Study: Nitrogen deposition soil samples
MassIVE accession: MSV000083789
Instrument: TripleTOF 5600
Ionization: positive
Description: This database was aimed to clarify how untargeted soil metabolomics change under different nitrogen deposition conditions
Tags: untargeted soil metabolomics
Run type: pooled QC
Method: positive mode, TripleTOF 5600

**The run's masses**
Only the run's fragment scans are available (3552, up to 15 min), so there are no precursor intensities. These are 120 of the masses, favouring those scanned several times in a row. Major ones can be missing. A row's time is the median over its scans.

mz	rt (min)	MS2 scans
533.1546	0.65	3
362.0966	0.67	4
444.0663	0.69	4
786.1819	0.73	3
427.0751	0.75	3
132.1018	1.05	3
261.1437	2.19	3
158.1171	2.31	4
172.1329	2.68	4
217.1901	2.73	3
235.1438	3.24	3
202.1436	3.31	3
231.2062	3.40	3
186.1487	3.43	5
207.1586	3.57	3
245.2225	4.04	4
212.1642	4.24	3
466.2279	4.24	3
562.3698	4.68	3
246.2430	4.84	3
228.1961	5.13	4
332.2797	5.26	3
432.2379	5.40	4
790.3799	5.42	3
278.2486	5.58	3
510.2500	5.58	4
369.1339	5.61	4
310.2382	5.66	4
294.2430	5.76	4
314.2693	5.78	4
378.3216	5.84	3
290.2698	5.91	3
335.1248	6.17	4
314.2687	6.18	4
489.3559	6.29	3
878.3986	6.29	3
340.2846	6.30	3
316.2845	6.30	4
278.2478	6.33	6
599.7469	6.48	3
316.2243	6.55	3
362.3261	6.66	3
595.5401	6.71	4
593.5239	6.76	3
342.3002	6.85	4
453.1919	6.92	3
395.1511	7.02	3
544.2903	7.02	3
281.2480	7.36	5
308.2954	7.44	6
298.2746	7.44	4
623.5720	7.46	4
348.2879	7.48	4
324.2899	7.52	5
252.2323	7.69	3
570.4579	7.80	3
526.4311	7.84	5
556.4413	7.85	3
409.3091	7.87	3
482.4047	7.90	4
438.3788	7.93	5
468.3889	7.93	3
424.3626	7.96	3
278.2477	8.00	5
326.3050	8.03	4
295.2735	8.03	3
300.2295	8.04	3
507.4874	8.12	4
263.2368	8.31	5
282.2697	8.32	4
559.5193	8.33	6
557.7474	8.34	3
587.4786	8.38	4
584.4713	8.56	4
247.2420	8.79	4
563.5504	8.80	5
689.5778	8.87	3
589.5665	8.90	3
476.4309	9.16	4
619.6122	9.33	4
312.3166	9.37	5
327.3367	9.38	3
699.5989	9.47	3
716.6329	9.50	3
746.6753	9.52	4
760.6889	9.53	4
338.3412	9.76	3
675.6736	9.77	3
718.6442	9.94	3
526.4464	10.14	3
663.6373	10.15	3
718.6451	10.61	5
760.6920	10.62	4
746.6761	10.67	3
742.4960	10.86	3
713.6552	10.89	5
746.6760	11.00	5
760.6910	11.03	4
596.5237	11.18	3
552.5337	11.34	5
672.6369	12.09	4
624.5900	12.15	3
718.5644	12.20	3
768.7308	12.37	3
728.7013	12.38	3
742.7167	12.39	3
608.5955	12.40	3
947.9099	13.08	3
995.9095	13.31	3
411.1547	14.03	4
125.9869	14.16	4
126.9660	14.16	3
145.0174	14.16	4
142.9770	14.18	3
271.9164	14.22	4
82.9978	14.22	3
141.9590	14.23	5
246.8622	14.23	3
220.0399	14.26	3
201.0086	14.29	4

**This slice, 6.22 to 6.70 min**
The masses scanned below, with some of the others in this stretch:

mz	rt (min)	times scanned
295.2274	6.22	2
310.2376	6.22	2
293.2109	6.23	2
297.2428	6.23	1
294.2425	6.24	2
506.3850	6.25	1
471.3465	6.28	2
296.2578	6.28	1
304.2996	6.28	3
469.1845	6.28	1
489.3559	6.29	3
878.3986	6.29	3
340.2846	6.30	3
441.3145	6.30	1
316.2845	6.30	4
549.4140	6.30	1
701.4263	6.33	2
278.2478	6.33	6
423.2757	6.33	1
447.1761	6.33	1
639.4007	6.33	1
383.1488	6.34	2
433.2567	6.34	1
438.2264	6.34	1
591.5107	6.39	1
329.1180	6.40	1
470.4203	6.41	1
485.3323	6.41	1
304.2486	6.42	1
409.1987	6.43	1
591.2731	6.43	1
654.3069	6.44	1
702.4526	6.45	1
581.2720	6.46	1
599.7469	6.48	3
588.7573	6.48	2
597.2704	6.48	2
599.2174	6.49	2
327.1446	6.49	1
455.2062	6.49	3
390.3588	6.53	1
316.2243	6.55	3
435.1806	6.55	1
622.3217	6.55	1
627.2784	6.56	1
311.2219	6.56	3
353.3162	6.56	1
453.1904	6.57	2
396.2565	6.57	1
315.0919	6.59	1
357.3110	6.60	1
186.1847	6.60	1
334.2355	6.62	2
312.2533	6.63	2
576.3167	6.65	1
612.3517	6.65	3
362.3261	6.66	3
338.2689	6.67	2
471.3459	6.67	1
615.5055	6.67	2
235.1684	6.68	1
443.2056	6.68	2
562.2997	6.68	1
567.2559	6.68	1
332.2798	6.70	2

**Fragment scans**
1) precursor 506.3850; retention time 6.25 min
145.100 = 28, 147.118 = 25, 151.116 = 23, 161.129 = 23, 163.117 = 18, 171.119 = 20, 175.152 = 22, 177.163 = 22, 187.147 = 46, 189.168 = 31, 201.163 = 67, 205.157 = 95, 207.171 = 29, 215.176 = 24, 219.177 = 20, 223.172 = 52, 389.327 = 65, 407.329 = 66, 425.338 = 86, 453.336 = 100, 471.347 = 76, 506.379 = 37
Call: [M+NH4]+ of C30H48O5; probably euscaphic acid, CC1CCC2(C(=O)O)CCC3(C)C(=CCC4C5(C)CC(O)C(O)C(C)(C)C5CCC43C)C2C1(C)O or a near isomer. Confidence 0.73. Class: Prenol lipids.
Annotated peaks: m/z 506.379 C30H52NO5+ (precursor); m/z 471.347 C30H47O4+ loss of H2O + NH3; m/z 453.336 C30H45O3+ loss of 2 H2O + NH3; m/z 425.338 C29H45O2+; m/z 407.329 C29H43O+; m/z 389.327 C22H45O5+ loss of C8H7N; m/z 223.172 C14H23O2+; m/z 205.157 C14H21O+; m/z 201.163 C15H21+; m/z 187.147 C14H19+; m/z 177.163 C13H21+; m/z 147.118 C11H15+; m/z 145.100 C11H13+
Chance of each structure for C30H48O5 [M+NH4]+: euscaphic acid, CC1CCC2(C(=O)O)CCC3(C)C(=CCC4C5(C)CC(O)C(O)C(C)(C)C5CCC43C)C2C1(C)O: 0.08; arjunic acid, CC1(C)CCC2(C(=O)O)CCC3(C)C(=CCC4C5(C)CC(O)C(O)C(C)(C)C5CCC43C)C2C1O: 0.05; not listed: 0.87

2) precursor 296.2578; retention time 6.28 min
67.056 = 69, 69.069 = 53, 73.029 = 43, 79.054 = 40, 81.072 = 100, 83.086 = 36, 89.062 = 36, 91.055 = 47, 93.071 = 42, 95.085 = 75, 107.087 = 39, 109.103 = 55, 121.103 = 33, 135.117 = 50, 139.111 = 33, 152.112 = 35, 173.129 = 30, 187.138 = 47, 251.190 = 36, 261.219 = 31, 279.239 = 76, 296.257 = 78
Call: Tentative composition C18H34NO2+. Confidence 0.87.
Annotated peaks: m/z 296.257 C18H34NO2+ (precursor); m/z 261.219 C18H29O+ loss of H2O + NH3; m/z 139.111 C9H15O+ loss of C9H19NO; m/z 135.117 C10H15+ loss of C8H19NO2; m/z 121.103 C9H13+ loss of C9H21NO2; m/z 107.087 C8H11+ loss of C10H23NO2; m/z 95.085 C7H11+; m/z 93.071 C7H9+; m/z 91.055 C7H7+; m/z 83.086 C6H11+; m/z 81.072 C6H9+; m/z 79.054 C6H7+; m/z 73.029 C3H5O2+; m/z 69.069 C5H9+

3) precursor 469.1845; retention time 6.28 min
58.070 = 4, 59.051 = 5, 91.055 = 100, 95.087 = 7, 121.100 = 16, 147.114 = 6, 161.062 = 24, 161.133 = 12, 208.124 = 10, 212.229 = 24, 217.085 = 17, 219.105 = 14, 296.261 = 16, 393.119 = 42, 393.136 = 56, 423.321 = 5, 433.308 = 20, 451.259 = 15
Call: Small ions: 161.133 C12H17+, 91.055 C7H7+. Commonly read as 91.055 (benzyl or tropylium), though other structures fit.

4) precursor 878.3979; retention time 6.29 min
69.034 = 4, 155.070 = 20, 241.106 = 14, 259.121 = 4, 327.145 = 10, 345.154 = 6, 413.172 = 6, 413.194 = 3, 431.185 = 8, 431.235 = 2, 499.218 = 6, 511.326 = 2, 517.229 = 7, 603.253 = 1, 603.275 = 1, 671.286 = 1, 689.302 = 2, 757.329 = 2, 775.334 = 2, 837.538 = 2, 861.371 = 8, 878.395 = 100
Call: Tentative composition C40H64NO20+. Confidence 0.80.
Annotated peaks: m/z 878.395 C40H64NO20+ (precursor); m/z 861.371 C40H61O20+ loss of NH3; m/z 775.334 C36H55O18+ loss of C4H9NO2; m/z 757.329 C36H53O17+ loss of C4H11NO3; m/z 689.302 C32H49O16+ loss of C8H15NO4; m/z 603.253 C24H43O17+; m/z 517.229 C24H37O12+; m/z 511.326 C28H47O8+; m/z 499.218 C24H35O11+; m/z 431.235 C32H31O+; m/z 431.185 C27H27O5+; m/z 413.172 C27H25O4+; m/z 345.154 C16H25O8+; m/z 327.145 C16H23O7+; m/z 241.106 C12H17O5+; m/z 155.070 C8H11O3+; m/z 69.034 C4H5O+

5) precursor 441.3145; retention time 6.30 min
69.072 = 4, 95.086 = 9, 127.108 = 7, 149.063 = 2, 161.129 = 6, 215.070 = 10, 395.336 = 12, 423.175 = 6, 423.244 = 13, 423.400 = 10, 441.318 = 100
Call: Tentative composition C23H46NaO6+. This ion alone may not settle the call.

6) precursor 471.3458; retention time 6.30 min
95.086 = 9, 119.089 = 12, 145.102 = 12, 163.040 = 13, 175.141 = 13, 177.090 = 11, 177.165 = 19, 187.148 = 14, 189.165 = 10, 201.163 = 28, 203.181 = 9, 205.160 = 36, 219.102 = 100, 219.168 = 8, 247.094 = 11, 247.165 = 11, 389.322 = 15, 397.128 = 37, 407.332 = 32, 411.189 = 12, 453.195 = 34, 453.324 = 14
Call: Comes out with scan 1, and together they fit one molecule, C30H48O5, as [M+NH4]+ there and [M+H-H2O]+ here. The ion is then C30H47O4+.
Annotated peaks: m/z 407.332 C29H43O+ loss of CH2O2 + H2O; m/z 389.322 C29H41+; m/z 219.102 C13H15O3+; m/z 205.160 C14H21O+; m/z 203.181 C15H23+; m/z 201.163 C15H21+; m/z 189.165 C14H21+; m/z 187.148 C14H19+; m/z 177.165 C13H21+; m/z 177.090 C11H13O2+; m/z 163.040 C9H7O3+; m/z 145.102 C11H13+; m/z 95.086 C7H11+
Chance of each structure: euscaphic acid, CC1CCC2(C(=O)O)CCC3(C)C(=CCC4C5(C)CC(O)C(O)C(C)(C)C5CCC43C)C2C1(C)O as [M+H-H2O]+: 0.14; Goreishic acid I, CC1=C2C3=CCC4C5(C)CC(O)C(O)C(C)(C)C5CCC4(C)C3(C)CCC2(C(=O)O)CCC1C as [M+H]+: 0.07; Camaldulenic acid, CC1(C)CCC2(C(=O)O)CCC3(C)C(=C2C1)C=CC1C2(C)CC(O)C(O)C(C)(C)C2CCC13C as [M+H]+: 0.06; Lup-20(29)-en-28-oic acid, 2,3-dihydroxy-, C=C(C)C1CCC2(C(=O)O)CCC3(C)C(=CCC4C5(C)CC(O)C(O)C(C)(C)C5CCC43C)C12 as [M+H]+: 0.03; not listed: 0.70

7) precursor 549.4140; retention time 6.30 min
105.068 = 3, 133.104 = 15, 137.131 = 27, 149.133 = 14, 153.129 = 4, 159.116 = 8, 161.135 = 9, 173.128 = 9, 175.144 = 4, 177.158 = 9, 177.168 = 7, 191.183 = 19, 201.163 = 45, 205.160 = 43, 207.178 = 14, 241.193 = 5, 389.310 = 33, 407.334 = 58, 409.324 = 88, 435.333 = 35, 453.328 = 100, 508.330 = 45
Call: Tentative composition C33H57O6+. A better scan would help confirm this. Much of the strong signal is not assigned to this ion.

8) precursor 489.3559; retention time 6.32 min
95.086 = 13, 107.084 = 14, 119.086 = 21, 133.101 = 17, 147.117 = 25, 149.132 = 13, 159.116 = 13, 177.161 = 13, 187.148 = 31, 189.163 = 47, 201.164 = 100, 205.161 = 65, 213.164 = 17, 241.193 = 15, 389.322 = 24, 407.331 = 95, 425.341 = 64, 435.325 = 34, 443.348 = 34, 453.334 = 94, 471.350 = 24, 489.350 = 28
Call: Elutes with scan 1, and the two masses fit one molecule, C30H48O5, as [M+NH4]+ there and [M+H]+ here. [M+H]+ of C30H48O5; probably euscaphic acid, CC1CCC2(C(=O)O)CCC3(C)C(=CCC4C5(C)CC(O)C(O)C(C)(C)C5CCC43C)C2C1(C)O or a near isomer. Confidence 0.88. Class: Prenol lipids.
Annotated peaks: m/z 471.350 C30H47O4+ loss of H2O; m/z 453.334 C30H45O3+ loss of 2 H2O; m/z 435.325 C30H43O2+ loss of 3 H2O; m/z 425.341 C29H45O2+ loss of CH2O2 + H2O; m/z 407.331 C29H43O+; m/z 389.322 C29H41+; m/z 213.164 C16H21+; m/z 205.161 C14H21O+; m/z 201.164 C15H21+; m/z 189.163 C14H21+; m/z 187.148 C14H19+; m/z 159.116 C12H15+; m/z 149.132 C11H17+; m/z 147.117 C11H15+; m/z 133.101 C10H13+; m/z 119.086 C9H11+; m/z 107.084 C8H11+; m/z 95.086 C7H11+
Chance of each structure for C30H48O5 [M+H]+: euscaphic acid, CC1CCC2(C(=O)O)CCC3(C)C(=CCC4C5(C)CC(O)C(O)C(C)(C)C5CCC43C)C2C1(C)O: 0.47; arjunic acid, CC1(C)CCC2(C(=O)O)CCC3(C)C(=CCC4C5(C)CC(O)C(O)C(C)(C)C5CCC43C)C2C1O: 0.07; CC(C(=O)O)C1(O)CCC2C3=CCC4C5(C)CC(O)C(O)C(C)(C)C5CCC4(C)C3(C)CCC21C: 0.04; CC1(C)CCC2(C(=O)O)CCC3(C)C(=CCC4C5(C)CC(O)C(O)C(C)(C)C5CCC43C)C2(O)C1: 0.04; not listed: 0.38

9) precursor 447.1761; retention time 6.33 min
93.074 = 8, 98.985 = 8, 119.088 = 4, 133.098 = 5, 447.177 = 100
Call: Likely formula C25H28O6 ([M+Na]+, ion C25H28NaO6+). This ion alone may not settle the call. Confidence 0.78.

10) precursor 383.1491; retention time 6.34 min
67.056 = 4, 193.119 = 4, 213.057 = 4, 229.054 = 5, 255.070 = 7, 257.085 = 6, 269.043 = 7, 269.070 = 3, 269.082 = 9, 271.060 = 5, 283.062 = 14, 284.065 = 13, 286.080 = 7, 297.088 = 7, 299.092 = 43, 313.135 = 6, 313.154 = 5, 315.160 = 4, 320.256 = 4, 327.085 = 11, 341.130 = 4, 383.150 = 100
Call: Likely formula C22H22O6 ([M+H]+, ion C22H23O6+). Confidence 0.86.
Annotated peaks: m/z 383.150 C22H23O6+ (precursor); m/z 327.085 C18H15O6+ loss of C4H8; m/z 299.092 C17H15O5+ loss of C5H8O; m/z 283.062 C16H11O5+ loss of C6H12O; m/z 271.060 C15H11O5+ loss of C7H12O; m/z 269.082 C16H13O4+ loss of C6H10O2; m/z 269.043 C15H9O5+ loss of C7H14O; m/z 213.057 C13H9O3+ loss of C9H14O3; m/z 67.056 C5H7+

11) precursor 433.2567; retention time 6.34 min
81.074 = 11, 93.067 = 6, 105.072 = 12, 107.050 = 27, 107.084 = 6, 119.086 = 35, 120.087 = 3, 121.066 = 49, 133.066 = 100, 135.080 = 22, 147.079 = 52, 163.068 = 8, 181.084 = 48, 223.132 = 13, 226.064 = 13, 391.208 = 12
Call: Tentative composition C25H37O6+. This ion alone may not settle the call. Confidence 0.89.
Annotated peaks: m/z 223.132 C13H19O3+; m/z 181.084 C10H13O3+; m/z 135.080 C9H11O+; m/z 133.066 C9H9O+; m/z 121.066 C8H9O+; m/z 119.086 C9H11+; m/z 107.050 C7H7O+

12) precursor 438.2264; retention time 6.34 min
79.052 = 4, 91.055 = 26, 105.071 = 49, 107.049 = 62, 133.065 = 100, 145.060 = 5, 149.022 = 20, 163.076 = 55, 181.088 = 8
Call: Tentative composition C26H32NO5+. Confidence 0.85.
Annotated peaks: m/z 181.088 C10H13O3+; m/z 163.076 C10H11O2+; m/z 149.022 C8H5O3+; m/z 133.065 C9H9O+; m/z 107.049 C7H7O+; m/z 105.071 C8H9+; m/z 91.055 C7H7+

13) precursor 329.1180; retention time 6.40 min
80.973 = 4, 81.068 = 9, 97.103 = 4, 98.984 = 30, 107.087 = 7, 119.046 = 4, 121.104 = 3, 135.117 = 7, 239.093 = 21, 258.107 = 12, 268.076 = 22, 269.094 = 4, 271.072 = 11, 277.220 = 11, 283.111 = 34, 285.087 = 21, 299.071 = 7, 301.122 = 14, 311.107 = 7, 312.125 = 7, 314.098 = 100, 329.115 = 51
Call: Mass differences fit CO to 301.122, CH2O2 to 283.111. Small ions: 107.087 C8H11+.

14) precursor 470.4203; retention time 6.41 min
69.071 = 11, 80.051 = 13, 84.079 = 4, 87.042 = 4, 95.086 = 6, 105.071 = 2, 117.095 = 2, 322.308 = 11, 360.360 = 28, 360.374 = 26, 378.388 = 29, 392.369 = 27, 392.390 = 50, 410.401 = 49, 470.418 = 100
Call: Tentative composition C28H56NO4+. Confidence 0.81.
Annotated peaks: m/z 470.418 C28H56NO4+ (precursor); m/z 410.401 C26H52NO2+ loss of C2H4O2; m/z 392.390 C26H50NO+ loss of C2H6O3; m/z 360.360 C25H46N+; m/z 322.308 C21H40NO+ loss of C7H16O3; m/z 105.071 C8H9+; m/z 95.086 C7H11+; m/z 69.071 C5H9+

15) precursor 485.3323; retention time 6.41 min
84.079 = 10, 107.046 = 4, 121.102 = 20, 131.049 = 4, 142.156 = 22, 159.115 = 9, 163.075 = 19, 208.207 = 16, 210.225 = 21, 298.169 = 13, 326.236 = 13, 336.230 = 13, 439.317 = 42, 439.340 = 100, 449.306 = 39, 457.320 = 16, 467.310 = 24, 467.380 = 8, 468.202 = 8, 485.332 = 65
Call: Small ions: 121.102 C9H13+, 84.079 C5H10N+.

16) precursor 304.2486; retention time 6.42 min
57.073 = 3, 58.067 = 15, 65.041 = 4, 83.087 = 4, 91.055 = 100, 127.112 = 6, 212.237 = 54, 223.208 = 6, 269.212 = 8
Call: Tentative composition C16H34NO4+. Confidence 0.51.
Annotated peaks: m/z 269.212 C16H29O3+ loss of H2O + NH3; m/z 212.237 C14H30N+ loss of C2H4O4; m/z 127.112 C8H15O+ loss of C8H19NO3; m/z 91.055 C7H7+

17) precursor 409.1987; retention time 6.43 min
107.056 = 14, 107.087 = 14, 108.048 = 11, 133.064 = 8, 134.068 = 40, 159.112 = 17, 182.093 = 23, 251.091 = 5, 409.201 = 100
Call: Ion formula C23H30NaO5+; adduct and structure open. This ion alone may not settle the call.

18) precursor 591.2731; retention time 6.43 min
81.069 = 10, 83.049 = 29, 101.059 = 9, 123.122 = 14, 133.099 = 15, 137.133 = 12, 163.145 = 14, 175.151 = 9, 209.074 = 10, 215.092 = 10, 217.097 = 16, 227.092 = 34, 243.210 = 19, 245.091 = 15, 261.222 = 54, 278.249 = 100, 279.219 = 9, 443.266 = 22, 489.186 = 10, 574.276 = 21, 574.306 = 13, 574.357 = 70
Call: Tentative composition C29H44NaO11+. This spectrum alone may not be enough to confirm it.

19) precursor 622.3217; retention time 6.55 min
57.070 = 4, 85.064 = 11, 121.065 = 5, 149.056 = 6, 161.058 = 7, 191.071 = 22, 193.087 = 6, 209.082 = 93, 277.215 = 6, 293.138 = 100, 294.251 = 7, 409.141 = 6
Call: [M+NH4]+ of C32H44O11; a weak lead is COc1cc(C(O)C(COC(=O)CC(C)C)Oc2c(OC)cc(C=CCOC(=O)CC(C)C)cc2OC)cc(OC)c1O or something close to it. Confidence 0.50.
Annotated peaks: m/z 293.138 C16H21O5+; m/z 277.215 C18H29O2+; m/z 209.082 C11H13O4+; m/z 193.087 C11H13O3+; m/z 191.071 C11H11O3+; m/z 121.065 C8H9O+; m/z 85.064 C5H9O+; m/z 57.070 C4H9+
Chance of each structure for C32H44O11 [M+NH4]+: COc1cc(C(O)C(COC(=O)CC(C)C)Oc2c(OC)cc(C=CCOC(=O)CC(C)C)cc2OC)cc(OC)c1O: 0.34; COc1cc(C(OC(=O)CC(C)C)C(C)Oc2c(OC)cc(C(O)C(C)OC(=O)CC(C)C)cc2OC)cc2c1OCO2 (in silico): 0.03; not listed: 0.63

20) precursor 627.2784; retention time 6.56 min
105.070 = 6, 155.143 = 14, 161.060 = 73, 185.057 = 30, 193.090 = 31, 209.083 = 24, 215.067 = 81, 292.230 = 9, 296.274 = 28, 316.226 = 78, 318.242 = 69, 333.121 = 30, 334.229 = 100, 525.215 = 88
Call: Appears at about the same time as scan 19, and together they fit one molecule, C32H44O11, as [M+NH4]+ there and [M+Na]+ here. So this ion is probably C32H44NaO11+.
Annotated peaks: m/z 333.121 C14H21O9+; m/z 215.067 C11H12NaO3+; m/z 209.083 C11H13O4+; m/z 185.057 C10H10NaO2+; m/z 161.060 C10H9O2+; m/z 155.143 C10H19O+; m/z 105.070 C8H9+

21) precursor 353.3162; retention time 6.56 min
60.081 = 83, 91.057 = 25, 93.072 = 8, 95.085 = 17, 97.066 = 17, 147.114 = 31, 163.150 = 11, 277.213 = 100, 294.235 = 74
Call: Small ions: 97.066 C6H9O+, 60.081 C3H10N+.

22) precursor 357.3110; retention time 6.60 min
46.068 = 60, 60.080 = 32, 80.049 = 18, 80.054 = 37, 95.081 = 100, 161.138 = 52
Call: Tentative composition C20H41N2O3+. This ion alone may not settle the call.

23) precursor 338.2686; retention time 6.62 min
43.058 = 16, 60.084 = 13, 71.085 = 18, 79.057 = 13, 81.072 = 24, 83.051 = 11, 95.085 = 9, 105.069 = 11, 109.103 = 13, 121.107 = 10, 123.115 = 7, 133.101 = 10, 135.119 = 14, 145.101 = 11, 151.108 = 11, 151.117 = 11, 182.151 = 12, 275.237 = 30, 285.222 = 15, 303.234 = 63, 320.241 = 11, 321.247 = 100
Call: Ion formula C20H36NO3+; adduct and structure open. A better scan would help confirm this. Much of the strong signal is not assigned to this ion.

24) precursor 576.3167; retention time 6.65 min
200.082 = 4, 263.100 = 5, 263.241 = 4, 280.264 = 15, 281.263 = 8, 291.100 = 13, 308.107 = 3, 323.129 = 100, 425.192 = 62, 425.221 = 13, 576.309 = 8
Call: Tentative composition C31H46NO9+. Much of the strong signal is not assigned to this ion.

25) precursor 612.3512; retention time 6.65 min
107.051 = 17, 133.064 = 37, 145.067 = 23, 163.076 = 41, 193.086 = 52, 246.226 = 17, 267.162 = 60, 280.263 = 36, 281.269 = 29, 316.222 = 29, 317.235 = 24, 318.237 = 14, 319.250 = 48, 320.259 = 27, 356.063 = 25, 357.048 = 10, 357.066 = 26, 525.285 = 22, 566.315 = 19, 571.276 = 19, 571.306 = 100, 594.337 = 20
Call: Mass differences fit H2O to 594.337.

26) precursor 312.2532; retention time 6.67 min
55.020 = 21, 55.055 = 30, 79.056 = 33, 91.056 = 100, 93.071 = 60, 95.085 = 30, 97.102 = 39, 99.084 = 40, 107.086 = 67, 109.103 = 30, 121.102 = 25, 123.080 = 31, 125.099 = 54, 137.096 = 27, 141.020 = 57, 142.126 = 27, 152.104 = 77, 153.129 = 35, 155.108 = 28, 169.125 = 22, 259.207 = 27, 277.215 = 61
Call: Tentative composition C18H34NO3+.

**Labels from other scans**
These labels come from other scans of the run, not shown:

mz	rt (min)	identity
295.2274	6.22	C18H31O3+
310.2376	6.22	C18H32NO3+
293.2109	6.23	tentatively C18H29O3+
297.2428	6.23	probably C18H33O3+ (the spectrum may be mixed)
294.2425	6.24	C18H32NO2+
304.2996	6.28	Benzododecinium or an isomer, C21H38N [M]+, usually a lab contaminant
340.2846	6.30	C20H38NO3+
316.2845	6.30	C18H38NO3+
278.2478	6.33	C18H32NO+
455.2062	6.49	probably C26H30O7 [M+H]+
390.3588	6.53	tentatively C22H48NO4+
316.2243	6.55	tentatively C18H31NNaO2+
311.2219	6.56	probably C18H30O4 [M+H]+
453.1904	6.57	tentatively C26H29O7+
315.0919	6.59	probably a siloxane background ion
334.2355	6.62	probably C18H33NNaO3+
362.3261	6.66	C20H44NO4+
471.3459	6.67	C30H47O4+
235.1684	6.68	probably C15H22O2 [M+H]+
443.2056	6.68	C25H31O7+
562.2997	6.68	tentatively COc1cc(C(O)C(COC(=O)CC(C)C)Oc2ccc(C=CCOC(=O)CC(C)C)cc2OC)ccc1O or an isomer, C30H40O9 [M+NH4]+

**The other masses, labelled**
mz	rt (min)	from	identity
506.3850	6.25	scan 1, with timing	probably [M+NH4]+ of the molecule that gives 489.3559 (likely euscaphic acid or an isomer)
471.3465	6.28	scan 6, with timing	probably [M+H-H2O]+ of the molecule that gives 489.3559 (likely euscaphic acid or an isomer)
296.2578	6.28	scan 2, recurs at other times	tentatively C18H34NO2+ (perhaps background, or a peak's tail)
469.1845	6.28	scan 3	unknown
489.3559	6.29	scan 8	likely euscaphic acid or an isomer, C30H48O5 [M+H]+
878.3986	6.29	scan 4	tentatively C40H64NO20+
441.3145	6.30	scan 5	tentatively C23H46NaO6+
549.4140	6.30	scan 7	tentatively C33H57O6+ (the spectrum may be mixed)
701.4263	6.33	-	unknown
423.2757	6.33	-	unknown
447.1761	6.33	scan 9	probably C25H28O6 [M+Na]+
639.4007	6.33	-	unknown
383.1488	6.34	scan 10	probably C22H22O6 [M+H]+
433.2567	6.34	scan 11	tentatively C25H37O6+
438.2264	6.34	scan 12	tentatively C26H32NO5+
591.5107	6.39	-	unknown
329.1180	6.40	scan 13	unknown
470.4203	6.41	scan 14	tentatively C28H56NO4+
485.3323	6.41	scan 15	unknown
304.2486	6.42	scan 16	tentatively C16H34NO4+
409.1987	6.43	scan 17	probably C23H30NaO5+
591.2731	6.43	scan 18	tentatively C29H44NaO11+
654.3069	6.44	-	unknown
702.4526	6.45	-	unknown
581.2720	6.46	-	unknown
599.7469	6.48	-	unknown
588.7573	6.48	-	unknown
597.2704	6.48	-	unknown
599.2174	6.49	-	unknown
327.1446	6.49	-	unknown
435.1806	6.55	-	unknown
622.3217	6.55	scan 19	tentatively COc1cc(C(O)C(COC(=O)CC(C)C)Oc2c(OC)cc(C=CCOC(=O)CC(C)C)cc2OC)cc(OC)c1O or an isomer, C32H44O11 [M+NH4]+
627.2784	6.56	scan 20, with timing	probably [M+Na]+ of the molecule that gives 622.3217 (C32H44O11)
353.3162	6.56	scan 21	unknown
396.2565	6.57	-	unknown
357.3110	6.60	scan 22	tentatively C20H41N2O3+
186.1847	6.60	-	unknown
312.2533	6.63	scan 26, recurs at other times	tentatively C18H34NO3+ (perhaps background, or a peak's tail)
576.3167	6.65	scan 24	tentatively C31H46NO9+ (the spectrum may be mixed)
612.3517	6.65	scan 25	unknown
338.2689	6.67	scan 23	probably C20H36NO3+ (the spectrum may be mixed)
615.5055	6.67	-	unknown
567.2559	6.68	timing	probably [M+Na]+ of the molecule that gives 562.2997 (C30H40O9)
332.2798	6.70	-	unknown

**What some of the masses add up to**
- At 6.29 min, 3 masses probably come from one molecule, likely euscaphic acid or an isomer (C30H48O5): 489.3559 [M+H]+, 506.3850 [M+NH4]+ and 471.3465 [M+H-H2O]+.
- At 6.55 min, 2 masses probably come from one molecule, tentatively COc1cc(C(O)C(COC(=O)CC(C)C)Oc2c(OC)cc(C=CCOC(=O)CC(C)C)cc2OC)cc(OC)c1O or an isomer (C32H44O11): 622.3217 [M+NH4]+ and 627.2784 [M+Na]+.
- At 6.68 min, 2 masses probably come from one molecule, tentatively COc1cc(C(O)C(COC(=O)CC(C)C)Oc2ccc(C=CCOC(=O)CC(C)C)cc2OC)ccc1O or an isomer (C30H40O9): 562.2997 [M+NH4]+ and 567.2559 [M+Na]+.